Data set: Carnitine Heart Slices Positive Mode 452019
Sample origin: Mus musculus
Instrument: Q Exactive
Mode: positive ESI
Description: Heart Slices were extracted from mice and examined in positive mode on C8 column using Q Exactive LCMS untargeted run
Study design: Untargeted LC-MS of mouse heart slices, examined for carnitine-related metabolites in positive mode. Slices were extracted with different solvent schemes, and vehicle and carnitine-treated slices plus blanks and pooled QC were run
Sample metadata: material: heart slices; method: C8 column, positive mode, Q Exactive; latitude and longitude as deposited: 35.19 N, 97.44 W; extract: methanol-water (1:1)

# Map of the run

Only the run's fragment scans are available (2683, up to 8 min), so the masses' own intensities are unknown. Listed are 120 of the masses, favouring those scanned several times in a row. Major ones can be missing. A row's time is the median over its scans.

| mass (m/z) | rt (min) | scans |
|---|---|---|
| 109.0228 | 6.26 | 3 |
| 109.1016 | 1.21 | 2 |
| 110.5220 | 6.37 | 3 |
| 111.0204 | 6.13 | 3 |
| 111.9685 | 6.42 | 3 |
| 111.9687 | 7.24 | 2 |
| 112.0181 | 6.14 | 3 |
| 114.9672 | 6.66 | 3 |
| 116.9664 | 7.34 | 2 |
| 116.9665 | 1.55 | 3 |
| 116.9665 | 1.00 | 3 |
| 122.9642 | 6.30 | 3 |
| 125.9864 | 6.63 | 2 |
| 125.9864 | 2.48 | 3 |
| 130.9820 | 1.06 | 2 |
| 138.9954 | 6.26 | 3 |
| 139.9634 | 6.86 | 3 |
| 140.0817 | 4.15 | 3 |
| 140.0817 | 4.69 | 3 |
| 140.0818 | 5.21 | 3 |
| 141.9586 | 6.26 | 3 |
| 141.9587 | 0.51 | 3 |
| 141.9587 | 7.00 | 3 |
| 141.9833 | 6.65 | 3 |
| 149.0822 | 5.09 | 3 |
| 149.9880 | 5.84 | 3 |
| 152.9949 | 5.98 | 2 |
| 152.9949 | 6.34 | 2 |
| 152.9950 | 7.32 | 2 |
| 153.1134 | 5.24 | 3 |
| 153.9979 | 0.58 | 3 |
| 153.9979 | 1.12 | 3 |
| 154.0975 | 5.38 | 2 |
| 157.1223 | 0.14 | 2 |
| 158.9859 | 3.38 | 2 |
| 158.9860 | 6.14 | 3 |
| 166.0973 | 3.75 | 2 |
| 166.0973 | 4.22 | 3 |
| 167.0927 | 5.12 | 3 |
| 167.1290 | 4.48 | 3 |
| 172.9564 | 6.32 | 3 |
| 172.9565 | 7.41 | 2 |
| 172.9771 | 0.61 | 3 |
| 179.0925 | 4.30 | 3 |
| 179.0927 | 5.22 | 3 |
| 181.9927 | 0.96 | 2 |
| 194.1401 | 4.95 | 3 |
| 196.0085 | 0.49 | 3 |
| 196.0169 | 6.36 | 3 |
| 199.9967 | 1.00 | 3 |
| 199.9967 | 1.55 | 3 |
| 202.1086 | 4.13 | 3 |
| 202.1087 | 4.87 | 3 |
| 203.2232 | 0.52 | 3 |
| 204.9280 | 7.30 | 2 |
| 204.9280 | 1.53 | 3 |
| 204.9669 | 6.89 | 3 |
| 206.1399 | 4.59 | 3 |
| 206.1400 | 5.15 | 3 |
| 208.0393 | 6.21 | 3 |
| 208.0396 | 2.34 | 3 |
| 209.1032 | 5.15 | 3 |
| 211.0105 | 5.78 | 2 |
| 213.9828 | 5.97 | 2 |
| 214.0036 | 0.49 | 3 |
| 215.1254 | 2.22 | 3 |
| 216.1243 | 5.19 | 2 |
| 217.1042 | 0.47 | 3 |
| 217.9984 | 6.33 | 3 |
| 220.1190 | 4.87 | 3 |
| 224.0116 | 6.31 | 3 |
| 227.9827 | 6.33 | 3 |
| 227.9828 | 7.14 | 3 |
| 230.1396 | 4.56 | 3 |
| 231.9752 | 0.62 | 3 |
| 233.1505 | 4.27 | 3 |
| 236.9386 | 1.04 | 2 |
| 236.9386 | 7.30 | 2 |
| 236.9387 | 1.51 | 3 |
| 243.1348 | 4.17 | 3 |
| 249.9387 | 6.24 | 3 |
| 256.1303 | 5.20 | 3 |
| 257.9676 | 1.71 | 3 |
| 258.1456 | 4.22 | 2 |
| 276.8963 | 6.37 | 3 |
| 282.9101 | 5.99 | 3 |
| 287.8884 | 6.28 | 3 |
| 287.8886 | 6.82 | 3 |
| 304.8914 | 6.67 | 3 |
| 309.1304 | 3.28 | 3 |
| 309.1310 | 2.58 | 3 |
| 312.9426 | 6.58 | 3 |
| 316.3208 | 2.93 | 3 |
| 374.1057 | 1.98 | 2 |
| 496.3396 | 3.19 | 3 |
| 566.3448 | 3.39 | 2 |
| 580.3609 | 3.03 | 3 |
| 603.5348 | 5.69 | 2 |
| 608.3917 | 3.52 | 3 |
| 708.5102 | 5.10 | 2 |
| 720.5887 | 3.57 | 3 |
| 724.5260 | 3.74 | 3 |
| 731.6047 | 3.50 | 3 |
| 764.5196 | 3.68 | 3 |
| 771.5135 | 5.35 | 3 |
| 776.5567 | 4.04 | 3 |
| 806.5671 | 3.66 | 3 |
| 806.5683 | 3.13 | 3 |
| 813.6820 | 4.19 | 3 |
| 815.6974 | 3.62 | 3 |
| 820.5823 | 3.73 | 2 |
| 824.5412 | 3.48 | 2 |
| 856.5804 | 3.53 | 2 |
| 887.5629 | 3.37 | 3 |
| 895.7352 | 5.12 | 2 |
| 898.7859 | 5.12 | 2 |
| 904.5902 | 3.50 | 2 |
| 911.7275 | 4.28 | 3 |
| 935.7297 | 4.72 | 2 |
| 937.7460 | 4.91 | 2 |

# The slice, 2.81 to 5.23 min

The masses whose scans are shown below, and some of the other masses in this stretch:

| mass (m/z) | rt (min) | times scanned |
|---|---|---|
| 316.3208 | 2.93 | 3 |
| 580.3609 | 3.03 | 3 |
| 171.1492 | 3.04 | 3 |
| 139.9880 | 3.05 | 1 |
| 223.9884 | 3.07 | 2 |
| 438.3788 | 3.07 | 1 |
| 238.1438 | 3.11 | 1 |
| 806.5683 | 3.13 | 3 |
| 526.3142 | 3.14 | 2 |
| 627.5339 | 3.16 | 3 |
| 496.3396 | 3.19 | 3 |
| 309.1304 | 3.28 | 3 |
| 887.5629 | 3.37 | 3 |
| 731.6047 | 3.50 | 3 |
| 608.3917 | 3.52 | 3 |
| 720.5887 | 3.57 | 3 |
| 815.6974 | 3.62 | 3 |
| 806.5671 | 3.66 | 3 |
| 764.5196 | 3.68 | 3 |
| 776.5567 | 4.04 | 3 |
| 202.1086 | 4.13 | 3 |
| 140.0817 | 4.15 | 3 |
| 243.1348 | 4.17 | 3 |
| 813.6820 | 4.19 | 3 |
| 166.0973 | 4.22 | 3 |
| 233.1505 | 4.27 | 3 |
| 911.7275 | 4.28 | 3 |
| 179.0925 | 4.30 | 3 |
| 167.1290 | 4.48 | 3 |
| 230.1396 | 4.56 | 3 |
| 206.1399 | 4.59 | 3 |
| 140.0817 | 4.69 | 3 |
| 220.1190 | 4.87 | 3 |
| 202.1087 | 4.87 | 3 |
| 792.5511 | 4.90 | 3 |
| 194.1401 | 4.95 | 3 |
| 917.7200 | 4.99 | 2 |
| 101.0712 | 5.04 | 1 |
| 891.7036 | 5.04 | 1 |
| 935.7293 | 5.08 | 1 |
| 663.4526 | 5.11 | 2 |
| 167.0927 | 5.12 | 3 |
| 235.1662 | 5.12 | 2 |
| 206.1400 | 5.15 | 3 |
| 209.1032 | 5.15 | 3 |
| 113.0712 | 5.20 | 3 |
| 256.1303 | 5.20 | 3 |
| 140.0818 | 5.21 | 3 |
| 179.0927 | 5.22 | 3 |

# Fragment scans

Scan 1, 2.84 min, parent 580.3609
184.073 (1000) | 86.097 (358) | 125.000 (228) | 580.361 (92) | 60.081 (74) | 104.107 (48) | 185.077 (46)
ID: Likely formula C28H54NO9P ([M+H]+, ion C28H55NO9P+). Estimated probability 0.80. Class: Glycerophospholipids.

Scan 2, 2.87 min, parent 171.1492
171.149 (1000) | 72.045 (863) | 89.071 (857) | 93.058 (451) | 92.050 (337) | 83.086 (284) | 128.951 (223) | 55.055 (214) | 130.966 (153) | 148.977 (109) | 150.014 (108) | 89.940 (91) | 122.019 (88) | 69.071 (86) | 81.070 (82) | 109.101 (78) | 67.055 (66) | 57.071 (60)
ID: Assigned product ions: 92.050 C6H6N+, 89.071 C3H9N2O+, 83.086 C6H11+, 72.045 C3H6NO+. Likely formula C9H18N2O ([M+H]+, ion C9H19N2O+). Estimated probability 0.76.

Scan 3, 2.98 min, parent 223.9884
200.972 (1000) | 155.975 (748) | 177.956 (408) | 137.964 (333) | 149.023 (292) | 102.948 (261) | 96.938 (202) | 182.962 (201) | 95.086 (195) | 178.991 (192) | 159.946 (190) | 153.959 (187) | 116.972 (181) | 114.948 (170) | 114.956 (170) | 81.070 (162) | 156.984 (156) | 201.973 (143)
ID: Reads as inorganic or metal-containing ion. Estimated probability 0.65.

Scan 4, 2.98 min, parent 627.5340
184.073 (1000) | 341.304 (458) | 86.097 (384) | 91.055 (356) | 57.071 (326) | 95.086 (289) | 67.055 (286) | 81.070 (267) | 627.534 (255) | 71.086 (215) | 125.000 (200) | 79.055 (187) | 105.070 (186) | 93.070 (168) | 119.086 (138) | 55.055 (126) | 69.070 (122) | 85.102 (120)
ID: Fragments with one fitting formula: 95.086 C7H11+, 91.055 C7H7+, 86.097 C5H12N+, 67.055 C5H7+, 57.071 C4H9+.

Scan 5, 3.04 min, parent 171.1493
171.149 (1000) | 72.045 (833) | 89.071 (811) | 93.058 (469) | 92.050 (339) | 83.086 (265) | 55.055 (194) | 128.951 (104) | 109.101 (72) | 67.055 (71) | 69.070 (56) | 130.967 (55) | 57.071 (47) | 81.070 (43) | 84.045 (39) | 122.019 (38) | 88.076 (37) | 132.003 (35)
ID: Likely formula C9H18N2O ([M+H]+, ion C9H19N2O+). Estimated probability 0.87.
Candidates for C9H18N2O [M+H]+, with the chance of each:
  3-Cyclohexyl-1,1-dimethylurea, CN(C)C(=O)NC1CCCCC1 0.35
  not listed 0.65

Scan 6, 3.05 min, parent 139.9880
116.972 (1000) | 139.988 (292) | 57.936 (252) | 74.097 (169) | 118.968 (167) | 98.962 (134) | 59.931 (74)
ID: Reads as inorganic or metal-containing ion. Estimated probability 0.80.

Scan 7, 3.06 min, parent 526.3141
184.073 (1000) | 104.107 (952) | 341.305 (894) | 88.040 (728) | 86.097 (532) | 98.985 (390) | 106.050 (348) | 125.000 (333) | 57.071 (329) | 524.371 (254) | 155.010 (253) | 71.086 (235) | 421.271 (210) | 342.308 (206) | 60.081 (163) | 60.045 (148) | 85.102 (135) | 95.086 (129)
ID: Tentatively the lipid LPS 18:0 (C24H48NO9P, [M+H]+). Estimated probability 0.90.

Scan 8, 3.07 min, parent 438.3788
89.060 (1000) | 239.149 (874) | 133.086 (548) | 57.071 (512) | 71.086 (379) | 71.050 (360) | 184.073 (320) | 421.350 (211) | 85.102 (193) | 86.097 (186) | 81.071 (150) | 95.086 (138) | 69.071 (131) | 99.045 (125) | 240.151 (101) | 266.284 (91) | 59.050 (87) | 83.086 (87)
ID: Fragments with one fitting formula: 89.060 C4H9O2+, 85.102 C6H13+, 71.086 C5H11+, 71.050 C4H7O+, 57.071 C4H9+.

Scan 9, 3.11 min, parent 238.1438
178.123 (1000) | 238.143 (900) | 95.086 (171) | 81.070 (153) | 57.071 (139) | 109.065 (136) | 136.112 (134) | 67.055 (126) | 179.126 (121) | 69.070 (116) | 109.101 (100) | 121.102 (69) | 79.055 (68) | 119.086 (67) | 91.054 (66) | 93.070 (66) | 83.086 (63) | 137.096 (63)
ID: Neutral losses: C2H4O2 to 178.123, C5H7NO3 to 109.101. Likely formula C13H19NO3 ([M+H]+, ion C13H20NO3+). Estimated probability 0.73.

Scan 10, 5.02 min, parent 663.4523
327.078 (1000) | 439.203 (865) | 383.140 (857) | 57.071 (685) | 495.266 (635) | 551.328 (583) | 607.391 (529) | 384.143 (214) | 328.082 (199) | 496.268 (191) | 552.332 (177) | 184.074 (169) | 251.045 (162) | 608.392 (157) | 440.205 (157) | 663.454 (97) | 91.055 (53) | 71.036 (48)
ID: Neutral losses: C4H8 to 607.391. Fragments with one fitting formula: 91.055 C7H7+, 57.071 C4H9+. Formula candidates: C44H59N2O3+ 0.16.

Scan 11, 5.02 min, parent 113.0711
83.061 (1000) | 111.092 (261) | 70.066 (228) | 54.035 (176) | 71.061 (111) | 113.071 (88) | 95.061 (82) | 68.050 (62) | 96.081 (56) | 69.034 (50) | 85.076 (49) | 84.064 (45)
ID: Neutral losses: CH2O to 83.061, C2H2O to 71.061, HNCO to 70.066. Likely formula C5H8N2O ([M+H]+, ion C5H9N2O+). Estimated probability 0.74.
Candidates for C5H8N2O [M+H]+, with the chance of each:
  2H-pyrimidin-1-ylmethanol, OCN1C=CC=NC1 0.05
  3-(2-oxoethylamino)propanenitrile, N#CCCNCC=O 0.05
  not listed 0.90

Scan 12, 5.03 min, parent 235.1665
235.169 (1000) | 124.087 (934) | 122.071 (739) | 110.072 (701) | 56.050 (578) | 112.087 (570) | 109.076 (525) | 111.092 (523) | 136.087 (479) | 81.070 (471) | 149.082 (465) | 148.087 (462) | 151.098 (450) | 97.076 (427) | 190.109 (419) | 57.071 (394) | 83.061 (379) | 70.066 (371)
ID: Neutral losses: C2H7N to 190.109. Formula candidates: C11H19N6+ 0.68. If C11H19N6+: fragments: 124.087 C6H10N3+, 122.071 C6H8N3+, 112.087 C5H10N3+, 110.072 C5H8N3+, 109.076 C6H9N2+, 56.050 C3H6N+.

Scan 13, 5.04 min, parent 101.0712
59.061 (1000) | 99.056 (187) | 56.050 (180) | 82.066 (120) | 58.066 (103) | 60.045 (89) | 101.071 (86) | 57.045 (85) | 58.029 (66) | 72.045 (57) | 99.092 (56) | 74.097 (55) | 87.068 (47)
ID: Neutral losses: C2H2O to 59.061, HNCO to 58.066, CH3NO to 56.050. Likely formula C4H8N2O ([M+H]+, ion C4H9N2O+). Estimated probability 0.82.

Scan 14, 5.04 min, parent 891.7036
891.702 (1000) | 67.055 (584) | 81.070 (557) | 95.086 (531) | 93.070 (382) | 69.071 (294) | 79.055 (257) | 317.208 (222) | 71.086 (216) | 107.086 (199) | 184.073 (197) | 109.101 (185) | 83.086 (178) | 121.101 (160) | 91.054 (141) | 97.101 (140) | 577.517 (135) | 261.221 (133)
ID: Fragments with one fitting formula: 95.086 C7H11+, 93.070 C7H9+, 81.070 C6H9+, 69.071 C5H9+, 67.055 C5H7+.

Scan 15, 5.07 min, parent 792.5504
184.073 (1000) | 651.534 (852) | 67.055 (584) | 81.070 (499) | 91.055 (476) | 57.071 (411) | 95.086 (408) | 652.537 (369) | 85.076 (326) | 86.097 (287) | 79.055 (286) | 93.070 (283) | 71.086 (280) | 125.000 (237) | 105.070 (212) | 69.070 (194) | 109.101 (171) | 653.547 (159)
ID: Neutral losses: C2H8NO4P to 651.534. Best ion formula, uncertain: C45H79NO8P+. Estimated probability 0.89. Class: Glycerophospholipids.

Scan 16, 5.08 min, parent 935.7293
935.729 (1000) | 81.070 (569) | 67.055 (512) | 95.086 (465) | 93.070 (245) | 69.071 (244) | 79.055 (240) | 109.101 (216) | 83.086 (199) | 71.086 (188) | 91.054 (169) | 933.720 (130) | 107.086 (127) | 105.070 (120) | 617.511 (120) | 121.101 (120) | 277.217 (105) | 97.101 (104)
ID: Fragments with one fitting formula: 95.086 C7H11+, 93.070 C7H9+, 81.070 C6H9+, 69.071 C5H9+, 67.055 C5H7+.

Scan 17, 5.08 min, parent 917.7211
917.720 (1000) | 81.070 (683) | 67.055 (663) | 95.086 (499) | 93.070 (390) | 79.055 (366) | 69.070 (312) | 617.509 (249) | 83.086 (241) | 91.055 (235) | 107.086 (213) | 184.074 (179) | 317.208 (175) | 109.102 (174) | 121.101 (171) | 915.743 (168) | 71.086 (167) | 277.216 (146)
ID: Best ion formula, uncertain: C57H98NaO7+.

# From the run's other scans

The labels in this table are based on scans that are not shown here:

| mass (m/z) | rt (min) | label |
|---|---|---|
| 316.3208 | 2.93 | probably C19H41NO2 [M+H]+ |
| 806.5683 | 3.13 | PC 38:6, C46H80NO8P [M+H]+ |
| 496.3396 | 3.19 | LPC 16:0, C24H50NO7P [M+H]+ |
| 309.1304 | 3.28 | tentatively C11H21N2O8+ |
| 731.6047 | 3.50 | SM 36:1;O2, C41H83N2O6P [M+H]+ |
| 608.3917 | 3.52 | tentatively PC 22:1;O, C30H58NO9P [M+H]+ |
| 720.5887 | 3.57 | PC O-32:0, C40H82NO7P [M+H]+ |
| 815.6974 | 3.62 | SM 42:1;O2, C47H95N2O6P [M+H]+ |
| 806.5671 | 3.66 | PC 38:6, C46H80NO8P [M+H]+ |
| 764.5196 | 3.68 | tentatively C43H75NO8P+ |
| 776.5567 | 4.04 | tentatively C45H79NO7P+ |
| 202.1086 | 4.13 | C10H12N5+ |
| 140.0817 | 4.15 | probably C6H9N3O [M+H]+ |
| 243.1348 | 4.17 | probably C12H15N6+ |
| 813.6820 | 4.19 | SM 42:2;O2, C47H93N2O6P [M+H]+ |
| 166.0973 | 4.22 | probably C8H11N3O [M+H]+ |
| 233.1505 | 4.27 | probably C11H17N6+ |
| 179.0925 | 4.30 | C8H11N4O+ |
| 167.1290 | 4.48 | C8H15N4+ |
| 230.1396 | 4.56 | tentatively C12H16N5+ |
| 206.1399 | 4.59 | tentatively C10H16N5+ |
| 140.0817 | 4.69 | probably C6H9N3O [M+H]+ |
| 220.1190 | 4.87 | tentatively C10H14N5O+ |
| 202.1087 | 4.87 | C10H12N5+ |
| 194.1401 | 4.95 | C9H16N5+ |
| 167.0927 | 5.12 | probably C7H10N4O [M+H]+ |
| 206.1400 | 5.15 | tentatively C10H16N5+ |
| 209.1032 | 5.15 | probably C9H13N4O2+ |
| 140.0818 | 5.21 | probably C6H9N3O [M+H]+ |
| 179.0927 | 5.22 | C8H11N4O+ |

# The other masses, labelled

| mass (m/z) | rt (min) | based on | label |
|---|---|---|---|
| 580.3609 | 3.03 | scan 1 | probably C28H54NO9P [M+H]+ |
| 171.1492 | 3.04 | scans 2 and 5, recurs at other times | probably C9H18N2O [M+H]+ (perhaps background, or a peak's tail) |
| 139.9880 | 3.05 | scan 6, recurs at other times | probably an inorganic or metal-containing ion (perhaps background, or a peak's tail) |
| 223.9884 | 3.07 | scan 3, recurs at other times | probably an inorganic or metal-containing ion (perhaps background, or a peak's tail) |
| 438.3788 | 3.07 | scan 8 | unlabelled |
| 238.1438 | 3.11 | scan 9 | probably C13H19NO3 [M+H]+ |
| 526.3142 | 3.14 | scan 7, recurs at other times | tentatively LPS 18:0, C24H48NO9P [M+H]+ (perhaps background, or a peak's tail) |
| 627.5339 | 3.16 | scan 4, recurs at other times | unlabelled (perhaps background, or a peak's tail) |
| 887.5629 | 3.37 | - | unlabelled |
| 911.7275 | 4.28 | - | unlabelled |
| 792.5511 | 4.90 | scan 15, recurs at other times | tentatively C45H79NO8P+ (perhaps background, or a peak's tail) |
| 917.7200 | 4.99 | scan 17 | tentatively C57H98NaO7+ |
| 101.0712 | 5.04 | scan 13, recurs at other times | probably C4H8N2O [M+H]+ (perhaps background, or a peak's tail) |
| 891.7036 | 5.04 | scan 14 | unlabelled |
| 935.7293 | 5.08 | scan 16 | unlabelled |
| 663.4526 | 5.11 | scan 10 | unlabelled |
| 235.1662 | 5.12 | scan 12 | unlabelled |
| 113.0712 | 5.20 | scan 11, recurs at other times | probably C5H8N2O [M+H]+ (perhaps background, or a peak's tail) |
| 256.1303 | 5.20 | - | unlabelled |